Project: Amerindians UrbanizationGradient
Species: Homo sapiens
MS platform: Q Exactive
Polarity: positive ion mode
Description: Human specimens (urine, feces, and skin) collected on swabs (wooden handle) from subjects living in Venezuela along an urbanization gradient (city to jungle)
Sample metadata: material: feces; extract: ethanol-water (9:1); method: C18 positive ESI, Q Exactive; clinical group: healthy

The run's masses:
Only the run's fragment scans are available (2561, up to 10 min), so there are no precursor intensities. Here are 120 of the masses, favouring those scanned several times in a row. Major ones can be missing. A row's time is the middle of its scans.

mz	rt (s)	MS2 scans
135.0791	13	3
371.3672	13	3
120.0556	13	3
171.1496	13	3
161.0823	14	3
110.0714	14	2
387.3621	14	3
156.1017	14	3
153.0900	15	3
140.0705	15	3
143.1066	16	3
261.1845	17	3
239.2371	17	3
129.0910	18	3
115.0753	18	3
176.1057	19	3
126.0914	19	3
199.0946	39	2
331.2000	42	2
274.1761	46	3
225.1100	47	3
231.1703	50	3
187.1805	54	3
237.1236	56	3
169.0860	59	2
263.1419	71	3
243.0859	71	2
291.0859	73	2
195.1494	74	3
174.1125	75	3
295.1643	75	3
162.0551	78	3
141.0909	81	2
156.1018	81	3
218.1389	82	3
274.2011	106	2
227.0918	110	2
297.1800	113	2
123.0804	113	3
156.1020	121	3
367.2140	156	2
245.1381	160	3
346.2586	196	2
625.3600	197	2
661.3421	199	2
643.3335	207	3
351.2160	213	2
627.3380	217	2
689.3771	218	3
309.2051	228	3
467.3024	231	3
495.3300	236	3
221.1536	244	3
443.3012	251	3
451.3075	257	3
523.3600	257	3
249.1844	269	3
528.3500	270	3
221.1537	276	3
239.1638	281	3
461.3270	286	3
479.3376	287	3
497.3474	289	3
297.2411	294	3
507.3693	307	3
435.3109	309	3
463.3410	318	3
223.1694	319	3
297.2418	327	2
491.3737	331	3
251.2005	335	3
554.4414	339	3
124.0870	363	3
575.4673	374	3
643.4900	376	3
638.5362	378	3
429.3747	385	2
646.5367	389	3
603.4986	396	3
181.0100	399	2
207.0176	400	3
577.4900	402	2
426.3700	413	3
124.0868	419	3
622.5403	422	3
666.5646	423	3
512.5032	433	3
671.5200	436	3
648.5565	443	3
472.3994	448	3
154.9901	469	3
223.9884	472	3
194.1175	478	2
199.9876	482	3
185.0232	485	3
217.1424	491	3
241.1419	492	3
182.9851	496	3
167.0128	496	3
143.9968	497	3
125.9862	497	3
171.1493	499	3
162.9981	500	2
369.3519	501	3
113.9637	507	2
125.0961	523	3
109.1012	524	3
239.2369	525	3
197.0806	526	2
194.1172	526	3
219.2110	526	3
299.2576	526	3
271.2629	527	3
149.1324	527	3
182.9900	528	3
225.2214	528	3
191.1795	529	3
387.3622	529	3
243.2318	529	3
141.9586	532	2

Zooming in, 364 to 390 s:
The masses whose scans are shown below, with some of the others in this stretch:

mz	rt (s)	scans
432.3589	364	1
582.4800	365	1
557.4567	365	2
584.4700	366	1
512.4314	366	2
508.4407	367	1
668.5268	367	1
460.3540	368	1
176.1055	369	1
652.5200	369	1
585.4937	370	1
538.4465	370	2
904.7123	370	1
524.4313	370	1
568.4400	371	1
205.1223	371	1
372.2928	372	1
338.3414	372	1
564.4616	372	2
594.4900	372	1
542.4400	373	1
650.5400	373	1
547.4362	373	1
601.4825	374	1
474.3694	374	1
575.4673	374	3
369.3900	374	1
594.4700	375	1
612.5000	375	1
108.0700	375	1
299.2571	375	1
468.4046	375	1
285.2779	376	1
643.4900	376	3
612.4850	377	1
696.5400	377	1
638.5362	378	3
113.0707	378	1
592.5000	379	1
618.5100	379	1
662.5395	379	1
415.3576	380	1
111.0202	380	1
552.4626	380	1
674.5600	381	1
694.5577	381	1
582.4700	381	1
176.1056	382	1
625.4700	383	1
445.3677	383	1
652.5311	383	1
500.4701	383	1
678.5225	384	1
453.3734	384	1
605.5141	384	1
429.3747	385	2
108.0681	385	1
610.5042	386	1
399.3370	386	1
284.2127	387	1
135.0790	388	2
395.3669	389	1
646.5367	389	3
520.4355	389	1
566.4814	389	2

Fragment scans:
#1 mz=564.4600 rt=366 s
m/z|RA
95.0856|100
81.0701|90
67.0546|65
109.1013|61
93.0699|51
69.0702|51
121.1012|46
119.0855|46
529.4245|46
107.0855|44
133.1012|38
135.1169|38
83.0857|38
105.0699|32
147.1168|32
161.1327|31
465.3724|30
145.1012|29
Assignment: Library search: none. Ranked ion formulas (unconfirmed): C34H62NO5+, score 0.58. The first would be C34H58O5 as [M+NH4]+. Assuming C34H62NO5+: assigned ions: 529.4245 C34H57O4+, 465.3724 C32H49O2+, 161.1327 C12H17+, 147.1168 C11H15+, 145.1012 C11H13+, 119.0855 C9H11+, 109.1013 C8H13+, 107.0855 C8H11+, 105.0699 C8H9+, 95.0856 C7H11+, 93.0699 C7H9+, 83.0857 C6H11+, 81.0701 C6H9+, 69.0702 C5H9+, 67.0546 C5H7+. Mass differences fit H2O + NH3 to 529.4245.

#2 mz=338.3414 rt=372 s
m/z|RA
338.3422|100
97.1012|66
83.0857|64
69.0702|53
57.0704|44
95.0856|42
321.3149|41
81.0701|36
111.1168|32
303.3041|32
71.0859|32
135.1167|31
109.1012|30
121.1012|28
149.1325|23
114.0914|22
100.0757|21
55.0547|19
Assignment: Likely formula C22H43NO ([M+H]+, ion C22H44NO+). Confidence 0.96.
Assigned peaks:
55.0547: C4H7+
57.0704: C4H9+
69.0702: C5H9+
71.0859: C5H11+
81.0701: C6H9+
83.0857: C6H11+
95.0856: C7H11+
97.1012: C7H13+
100.0757: C5H10NO+
109.1012: C8H13+
111.1168: C8H15+
114.0914: C6H12NO+
149.1325: C11H17+
303.3041: C22H39+ loss of H2O + NH3
321.3149: C22H41O+ loss of NH3
338.3422: C22H44NO+ (precursor)

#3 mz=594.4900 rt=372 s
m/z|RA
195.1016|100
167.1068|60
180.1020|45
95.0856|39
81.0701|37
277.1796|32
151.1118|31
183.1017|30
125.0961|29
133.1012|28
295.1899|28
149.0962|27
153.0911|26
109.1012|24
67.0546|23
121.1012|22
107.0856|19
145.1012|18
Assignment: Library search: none. Ranked ion formulas (unconfirmed): C39H64NO3+, score 0.21. Small ions: 145.1012 C11H13+, 109.1012 C8H13+, 107.0856 C8H11+, 95.0856 C7H11+, 81.0701 C6H9+, 67.0546 C5H7+.

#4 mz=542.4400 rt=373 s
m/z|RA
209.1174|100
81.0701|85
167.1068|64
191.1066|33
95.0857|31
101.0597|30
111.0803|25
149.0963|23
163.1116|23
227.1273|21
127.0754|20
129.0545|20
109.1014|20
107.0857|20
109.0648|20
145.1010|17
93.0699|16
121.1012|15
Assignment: Likely formula C31H56O6 ([M+NH4]+, ion C31H60NO6+). This scan alone may not settle the call. Confidence 0.76.
Assigned peaks:
81.0701: C6H9+
93.0699: C7H9+
95.0857: C7H11+
101.0597: C5H9O2+
107.0857: C8H11+
109.0648: C7H9O+
109.1014: C8H13+
111.0803: C7H11O+
127.0754: C7H11O2+
129.0545: C6H9O3+
145.1010: C11H13+
149.0963: C10H13O+
163.1116: C11H15O+
167.1068: C10H15O2+
191.1066: C12H15O2+
209.1174: C12H17O3+
227.1273: C12H19O4+

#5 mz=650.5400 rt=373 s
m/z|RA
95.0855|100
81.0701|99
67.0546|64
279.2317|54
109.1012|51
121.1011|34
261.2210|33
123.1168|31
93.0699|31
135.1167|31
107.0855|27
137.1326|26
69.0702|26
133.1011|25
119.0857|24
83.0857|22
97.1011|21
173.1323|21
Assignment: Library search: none. Formula: undetermined. Small ions: 173.1323 C13H17+, 137.1326 C10H17+, 123.1168 C9H15+, 119.0857 C9H11+, 109.1012 C8H13+, 107.0855 C8H11+, 97.1011 C7H13+, 95.0855 C7H11+, 93.0699 C7H9+, 83.0857 C6H11+, 81.0701 C6H9+, 69.0702 C5H9+, 67.0546 C5H7+.

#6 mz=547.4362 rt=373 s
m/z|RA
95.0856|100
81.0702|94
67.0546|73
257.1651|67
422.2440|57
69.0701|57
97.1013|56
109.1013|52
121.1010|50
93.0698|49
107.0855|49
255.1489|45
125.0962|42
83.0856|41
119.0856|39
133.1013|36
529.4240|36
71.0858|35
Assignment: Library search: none. Formula: undetermined. Mass differences fit H2O to 529.4240. Small ions: 119.0856 C9H11+, 109.1013 C8H13+, 107.0855 C8H11+, 97.1013 C7H13+, 95.0856 C7H11+, 93.0698 C7H9+, 83.0856 C6H11+, 81.0702 C6H9+, 71.0858 C5H11+, 69.0701 C5H9+, 67.0546 C5H7+.

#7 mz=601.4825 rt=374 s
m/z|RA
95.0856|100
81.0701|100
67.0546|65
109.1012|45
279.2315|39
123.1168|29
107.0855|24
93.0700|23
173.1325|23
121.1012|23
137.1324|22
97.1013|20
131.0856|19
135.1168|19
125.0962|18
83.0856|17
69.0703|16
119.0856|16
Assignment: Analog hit: DG 36:6 | [M+H]+ | delta -12.0000 | -C. Ion C38H65O5+, neutral C38H64O5. Treat the relationship as a lead only.
Assigned peaks:
67.0546: C5H7+
69.0703: C5H9+
81.0701: C6H9+
83.0856: C6H11+
93.0700: C7H9+
95.0856: C7H11+
97.1013: C7H13+
107.0855: C8H11+
109.1012: C8H13+
119.0856: C9H11+
123.1168: C9H15+
131.0856: C10H11+
137.1324: C10H17+
173.1325: C13H17+

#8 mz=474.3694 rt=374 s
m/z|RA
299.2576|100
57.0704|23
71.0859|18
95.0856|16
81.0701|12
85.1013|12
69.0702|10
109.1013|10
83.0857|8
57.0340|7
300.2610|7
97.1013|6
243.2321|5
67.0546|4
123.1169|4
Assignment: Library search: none. Ranked ion formulas (unconfirmed): C28H48N3O3+, score 0.34. Small ions: 109.1013 C8H13+, 97.1013 C7H13+, 95.0856 C7H11+, 85.1013 C6H13+, 83.0857 C6H11+, 81.0701 C6H9+, 71.0859 C5H11+, 69.0702 C5H9+, 57.0704 C4H9+, 57.0340 C3H5O+.

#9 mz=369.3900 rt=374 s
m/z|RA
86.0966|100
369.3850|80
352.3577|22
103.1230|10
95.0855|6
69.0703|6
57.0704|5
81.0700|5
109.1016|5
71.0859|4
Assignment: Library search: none. Formula: undetermined. Small ions: 103.1230 C5H15N2+, 95.0855 C7H11+, 86.0966 C5H12N+, 69.0703 C5H9+, 57.0704 C4H9+.

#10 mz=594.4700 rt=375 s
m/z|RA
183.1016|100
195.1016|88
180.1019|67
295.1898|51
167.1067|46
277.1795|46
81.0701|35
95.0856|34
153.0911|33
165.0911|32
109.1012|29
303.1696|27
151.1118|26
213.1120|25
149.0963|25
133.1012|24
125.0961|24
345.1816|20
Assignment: Ion formula C35H64NO6+; adduct and structure open. Confidence 0.94.
Assigned peaks:
81.0701: C6H9+
95.0856: C7H11+
109.1012: C8H13+
125.0961: C8H13O+
149.0963: C10H13O+
151.1118: C10H15O+
153.0911: C9H13O2+
165.0911: C10H13O2+
167.1067: C10H15O2+
180.1019: C10H14NO2+
183.1016: C10H15O3+
195.1016: C11H15O3+
213.1120: C11H17O4+
277.1795: C17H25O3+
295.1898: C17H27O4+

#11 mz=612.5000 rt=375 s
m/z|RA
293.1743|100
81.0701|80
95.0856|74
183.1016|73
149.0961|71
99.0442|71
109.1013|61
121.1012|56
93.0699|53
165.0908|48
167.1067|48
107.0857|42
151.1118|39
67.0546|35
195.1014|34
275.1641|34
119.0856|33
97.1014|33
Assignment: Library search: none. Ranked ion formulas (unconfirmed): C39H66NO4+, score 0.43. Small ions: 119.0856 C9H11+, 109.1013 C8H13+, 107.0857 C8H11+, 97.1014 C7H13+, 95.0856 C7H11+, 93.0699 C7H9+, 81.0701 C6H9+, 67.0546 C5H7+.

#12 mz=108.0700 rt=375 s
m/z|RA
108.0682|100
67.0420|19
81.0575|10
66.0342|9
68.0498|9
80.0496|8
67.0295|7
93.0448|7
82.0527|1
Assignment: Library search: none. Formula: undetermined. Small ions: 93.0448 C5H5N2+, 80.0496 C5H6N+, 68.0498 C4H6N+, 67.0295 C3H3N2+, 66.0342 C4H4N+.

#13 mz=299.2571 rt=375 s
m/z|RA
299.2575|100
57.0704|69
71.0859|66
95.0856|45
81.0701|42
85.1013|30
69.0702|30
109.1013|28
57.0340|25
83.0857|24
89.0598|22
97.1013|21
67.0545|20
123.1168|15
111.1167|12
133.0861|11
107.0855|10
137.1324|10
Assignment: Probably MG 15:0, C18H36O4, as [M+H-H2O]+. Confidence 0.80.
Assigned peaks:
57.0340: C3H5O+
57.0704: C4H9+
67.0545: C5H7+
69.0702: C5H9+
71.0859: C5H11+
81.0701: C6H9+
83.0857: C6H11+
85.1013: C6H13+
95.0856: C7H11+
97.1013: C7H13+
107.0855: C8H11+
109.1013: C8H13+
111.1167: C8H15+
123.1168: C9H15+
137.1324: C10H17+
299.2575: C18H35O3+ (precursor)

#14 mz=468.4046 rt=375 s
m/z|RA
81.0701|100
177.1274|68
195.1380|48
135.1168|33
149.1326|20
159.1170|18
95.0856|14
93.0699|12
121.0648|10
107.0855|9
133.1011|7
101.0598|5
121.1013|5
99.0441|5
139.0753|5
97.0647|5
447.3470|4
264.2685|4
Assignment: Likely formula C28H50O4 ([M+NH4]+, ion C28H54NO4+). Confidence 0.93.
Assigned peaks:
81.0701: C6H9+
93.0699: C7H9+
95.0856: C7H11+
97.0647: C6H9O+
99.0441: C5H7O2+
101.0598: C5H9O2+
107.0855: C8H11+
121.0648: C8H9O+
139.0753: C8H11O2+
149.1326: C11H17+
159.1170: C12H15+
177.1274: C12H17O+
195.1380: C12H19O2+
264.2685: C18H34N+

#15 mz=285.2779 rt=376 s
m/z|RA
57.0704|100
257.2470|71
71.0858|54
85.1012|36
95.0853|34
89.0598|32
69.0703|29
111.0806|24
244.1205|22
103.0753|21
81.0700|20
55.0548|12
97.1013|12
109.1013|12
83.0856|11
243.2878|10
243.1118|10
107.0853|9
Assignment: Tentatively the lipid FA 16:0 ethyl ester (C18H36O2, [M+H]+). Confidence 0.63.
Assigned peaks:
55.0548: C4H7+
57.0704: C4H9+
69.0703: C5H9+
71.0858: C5H11+
81.0700: C6H9+
83.0856: C6H11+
85.1012: C6H13+
95.0853: C7H11+
97.1013: C7H13+
103.0753: C5H11O2+
107.0853: C8H11+
109.1013: C8H13+
111.0806: C7H11O+
257.2470: C16H33O2+ loss of C2H4

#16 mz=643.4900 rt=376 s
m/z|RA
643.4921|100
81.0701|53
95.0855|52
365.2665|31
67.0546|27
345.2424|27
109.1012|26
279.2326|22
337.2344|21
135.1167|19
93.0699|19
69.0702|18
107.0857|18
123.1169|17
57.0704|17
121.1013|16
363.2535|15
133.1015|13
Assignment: Likely formula C38H68O6 ([M+Na]+, ion C38H68NaO6+). This ion alone may not settle the call. Confidence 0.72.
Assigned peaks:
57.0704: C4H9+
67.0546: C5H7+
69.0702: C5H9+
81.0701: C6H9+
93.0699: C7H9+
95.0855: C7H11+
107.0857: C8H11+
109.1012: C8H13+
123.1169: C9H15+
279.2326: C18H31O2+
337.2344: C18H34NaO4+
363.2535: C22H35O4+
643.4921: C38H68NaO6+ (precursor)

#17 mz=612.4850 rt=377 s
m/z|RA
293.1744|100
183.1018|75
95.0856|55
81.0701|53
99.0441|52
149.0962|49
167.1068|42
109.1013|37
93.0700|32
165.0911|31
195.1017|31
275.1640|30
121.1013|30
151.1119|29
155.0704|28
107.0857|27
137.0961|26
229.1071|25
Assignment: Tentative composition C35H66NO7+. Confidence 0.58.
Assigned peaks:
81.0701: C6H9+
93.0700: C7H9+
95.0856: C7H11+
99.0441: C5H7O2+
107.0857: C8H11+
109.1013: C8H13+
137.0961: C9H13O+
149.0962: C10H13O+
151.1119: C10H15O+
155.0704: C8H11O3+
165.0911: C10H13O2+
167.1068: C10H15O2+
183.1018: C10H15O3+
195.1017: C11H15O3+
229.1071: C11H17O5+
275.1640: C17H23O3+
293.1744: C17H25O4+

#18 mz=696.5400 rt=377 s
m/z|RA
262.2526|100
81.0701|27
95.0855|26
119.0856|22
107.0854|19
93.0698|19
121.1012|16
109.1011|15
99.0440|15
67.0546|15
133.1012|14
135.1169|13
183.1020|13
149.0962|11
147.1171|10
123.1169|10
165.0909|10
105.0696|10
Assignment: Probably HexCer 32:0;O2, C38H75NO8, as [M+Na]+. This ion alone may not settle the call. Confidence 0.79.
Assigned peaks:
67.0546: C5H7+
81.0701: C6H9+
93.0698: C7H9+
95.0855: C7H11+
99.0440: C5H7O2+
105.0696: C8H9+
107.0854: C8H11+
109.1011: C8H13+
119.0856: C9H11+
123.1169: C9H15+
147.1171: C11H15+
149.0962: C10H13O+
165.0909: C10H13O2+
183.1020: C10H15O3+
262.2526: C18H32N+

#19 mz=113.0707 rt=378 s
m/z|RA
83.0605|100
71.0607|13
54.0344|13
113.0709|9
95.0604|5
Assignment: Ion formula C5H9N2O+; adduct and structure open. Confidence 1.00.
Assigned peaks:
54.0344: C3H4N+ loss of C2H5NO
71.0607: C3H7N2+ loss of C2H2O
83.0605: C4H7N2+ loss of CH2O
95.0604: C5H7N2+ loss of H2O
113.0709: C5H9N2O+ (precursor)
Chance of each structure for C5H8N2O [M+H]+:
2H-pyrimidin-1-ylmethanol, OCN1C=CC=NC1 (0.24)
N#CCCN1COC1 (in silico) (0.03)
other (0.73)

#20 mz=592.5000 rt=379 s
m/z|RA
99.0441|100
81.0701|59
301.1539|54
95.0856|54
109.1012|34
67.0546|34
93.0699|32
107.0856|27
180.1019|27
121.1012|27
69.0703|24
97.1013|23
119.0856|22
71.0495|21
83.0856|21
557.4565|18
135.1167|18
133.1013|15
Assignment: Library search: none. Formula: undetermined. Small ions: 119.0856 C9H11+, 109.1012 C8H13+, 107.0856 C8H11+, 97.1013 C7H13+, 95.0856 C7H11+, 93.0699 C7H9+, 83.0856 C6H11+, 81.0701 C6H9+, 71.0495 C4H7O+, 69.0703 C5H9+, 67.0546 C5H7+.

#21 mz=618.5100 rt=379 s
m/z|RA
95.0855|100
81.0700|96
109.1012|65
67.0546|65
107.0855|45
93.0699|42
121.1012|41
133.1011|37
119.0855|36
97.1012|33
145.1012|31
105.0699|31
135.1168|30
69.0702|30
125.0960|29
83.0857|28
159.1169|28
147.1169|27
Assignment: Tentative composition C38H68NO5+. Confidence 0.56.
Assigned peaks:
67.0546: C5H7+
69.0702: C5H9+
81.0700: C6H9+
83.0857: C6H11+
93.0699: C7H9+
95.0855: C7H11+
97.1012: C7H13+
105.0699: C8H9+
107.0855: C8H11+
109.1012: C8H13+
119.0855: C9H11+
125.0960: C8H13O+
145.1012: C11H13+
147.1169: C11H15+
159.1169: C12H15+

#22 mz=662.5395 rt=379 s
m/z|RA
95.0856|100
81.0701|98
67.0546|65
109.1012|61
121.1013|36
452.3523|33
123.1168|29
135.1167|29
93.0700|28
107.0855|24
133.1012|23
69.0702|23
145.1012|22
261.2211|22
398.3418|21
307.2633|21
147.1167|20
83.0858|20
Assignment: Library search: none. Ranked ion formulas (unconfirmed): C40H72NO6+, score 0.16. Small ions: 147.1167 C11H15+, 145.1012 C11H13+, 123.1168 C9H15+, 109.1012 C8H13+, 107.0855 C8H11+, 95.0856 C7H11+, 93.0700 C7H9+, 83.0858 C6H11+, 81.0701 C6H9+, 69.0702 C5H9+, 67.0546 C5H7+.

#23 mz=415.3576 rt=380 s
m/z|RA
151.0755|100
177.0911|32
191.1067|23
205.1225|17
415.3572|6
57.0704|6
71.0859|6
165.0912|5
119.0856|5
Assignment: Ion formula C28H47O2+; adduct and structure open. Confidence 0.99.
Assigned peaks:
57.0704: C4H9+
71.0859: C5H11+
119.0856: C9H11+
151.0755: C9H11O2+
165.0912: C10H13O2+
177.0911: C11H13O2+
191.1067: C12H15O2+
205.1225: C13H17O2+
415.3572: C28H47O2+ (precursor)
Chance of each structure for C28H46O2 [M+H]+:
CC(C)=CCCC(C)CCCC(C)CCCC1(C)CCc2cc(O)c(C)c(C)c2O1 (0.15)
CC(C)=CCCC(C)CCCC(C)CCCC1(C)CCc2c(C)c(O)cc(C)c2O1 (0.07)
other (0.78)

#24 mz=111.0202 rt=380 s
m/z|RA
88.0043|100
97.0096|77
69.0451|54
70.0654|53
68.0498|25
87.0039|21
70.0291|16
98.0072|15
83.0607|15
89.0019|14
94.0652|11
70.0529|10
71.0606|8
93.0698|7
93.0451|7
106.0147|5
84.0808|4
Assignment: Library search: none. Formula: undetermined.

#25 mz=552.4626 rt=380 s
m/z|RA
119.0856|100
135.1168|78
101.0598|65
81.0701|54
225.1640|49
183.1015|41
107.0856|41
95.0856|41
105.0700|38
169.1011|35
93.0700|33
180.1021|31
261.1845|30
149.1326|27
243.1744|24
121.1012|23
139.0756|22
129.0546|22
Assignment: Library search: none. Ranked ion formulas (unconfirmed): C33H62NO5+, score 0.77. The first would be C33H58O5 as [M+NH4]+. Assuming C33H62NO5+: peaks explained: 261.1845 C17H25O2+, 243.1744 C17H23O+, 225.1640 C17H21+, 183.1015 C10H15O3+, 180.1021 C10H14NO2+, 169.1011 C13H13+, 149.1326 C11H17+, 139.0756 C8H11O2+, 129.0546 C6H9O3+, 119.0856 C9H11+, 107.0856 C8H11+, 105.0700 C8H9+, 101.0598 C5H9O2+, 95.0856 C7H11+, 93.0700 C7H9+, 81.0701 C6H9+.

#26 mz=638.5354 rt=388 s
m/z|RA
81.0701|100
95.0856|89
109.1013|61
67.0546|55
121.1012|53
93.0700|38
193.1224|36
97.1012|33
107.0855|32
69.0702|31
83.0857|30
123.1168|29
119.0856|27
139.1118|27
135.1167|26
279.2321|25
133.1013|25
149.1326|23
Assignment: Appears at about the same time as scan 16, and together they fit one molecule, C38H68O6, as [M+Na]+ there and [M+NH4]+ here. That would make the ion C38H72NO6+.
Assigned peaks:
67.0546: C5H7+
69.0702: C5H9+
81.0701: C6H9+
83.0857: C6H11+
93.0700: C7H9+
95.0856: C7H11+
97.1012: C7H13+
107.0855: C8H11+
109.1013: C8H13+
119.0856: C9H11+
123.1168: C9H15+
139.1118: C9H15O+
149.1326: C11H17+
193.1224: C12H17O2+
279.2321: C18H31O2+

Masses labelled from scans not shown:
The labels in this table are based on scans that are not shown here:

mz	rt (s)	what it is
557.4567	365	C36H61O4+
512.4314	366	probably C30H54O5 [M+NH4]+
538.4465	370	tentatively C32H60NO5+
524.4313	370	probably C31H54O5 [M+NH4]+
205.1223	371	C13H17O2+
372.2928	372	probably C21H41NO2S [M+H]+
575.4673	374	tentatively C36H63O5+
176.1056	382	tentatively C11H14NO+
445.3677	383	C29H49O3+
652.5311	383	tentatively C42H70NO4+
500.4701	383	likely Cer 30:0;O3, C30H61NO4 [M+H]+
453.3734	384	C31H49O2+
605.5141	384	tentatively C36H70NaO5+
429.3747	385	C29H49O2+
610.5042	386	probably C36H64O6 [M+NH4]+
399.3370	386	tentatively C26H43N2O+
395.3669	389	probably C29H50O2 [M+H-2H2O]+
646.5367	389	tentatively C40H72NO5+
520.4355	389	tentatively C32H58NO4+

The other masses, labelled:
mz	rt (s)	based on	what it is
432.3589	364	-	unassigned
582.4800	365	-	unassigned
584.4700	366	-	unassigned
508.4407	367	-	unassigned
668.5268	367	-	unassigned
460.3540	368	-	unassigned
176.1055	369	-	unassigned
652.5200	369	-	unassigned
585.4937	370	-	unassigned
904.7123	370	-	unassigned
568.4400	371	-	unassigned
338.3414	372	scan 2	probably C22H43NO [M+H]+
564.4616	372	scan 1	unassigned
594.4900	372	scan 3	unassigned
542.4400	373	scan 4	probably C31H56O6 [M+NH4]+
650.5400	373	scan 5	unassigned
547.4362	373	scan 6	unassigned
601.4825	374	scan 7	probably C38H64O5 [M+H]+
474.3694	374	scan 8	unassigned
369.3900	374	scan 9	unassigned
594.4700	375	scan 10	C35H64NO6+
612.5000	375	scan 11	unassigned
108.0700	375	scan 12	unassigned
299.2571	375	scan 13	likely MG 15:0, C18H36O4 [M+H-H2O]+
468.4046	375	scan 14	probably C28H50O4 [M+NH4]+
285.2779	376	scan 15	tentatively FA 16:0 ethyl ester, C18H36O2 [M+H]+
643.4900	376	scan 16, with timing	probably [M+Na]+ of the molecule that gives 638.5362 (C38H68O6)
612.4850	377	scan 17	tentatively C35H66NO7+
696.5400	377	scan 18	likely HexCer 32:0;O2, C38H75NO8 [M+Na]+
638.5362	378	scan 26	probably C38H68O6 [M+NH4]+
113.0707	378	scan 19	C5H9N2O+
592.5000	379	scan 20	unassigned
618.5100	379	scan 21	tentatively C38H68NO5+
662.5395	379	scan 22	unassigned
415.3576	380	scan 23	C28H47O2+
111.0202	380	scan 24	unassigned
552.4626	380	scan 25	unassigned
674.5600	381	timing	probably [M+H]+ of the molecule that gives 696.5400 (likely HexCer 32:0;O2)
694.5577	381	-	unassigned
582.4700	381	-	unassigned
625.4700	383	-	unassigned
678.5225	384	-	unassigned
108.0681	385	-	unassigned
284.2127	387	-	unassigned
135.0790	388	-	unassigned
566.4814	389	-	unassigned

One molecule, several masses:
- At 377 s, 2 masses probably come from one molecule, likely HexCer 32:0;O2 (C38H75NO8): 696.5400 [M+Na]+ and 674.5600 [M+H]+.
- At 378 s, 2 masses probably come from one molecule, C38H68O6: 638.5362 [M+NH4]+ and 643.4900 [M+Na]+.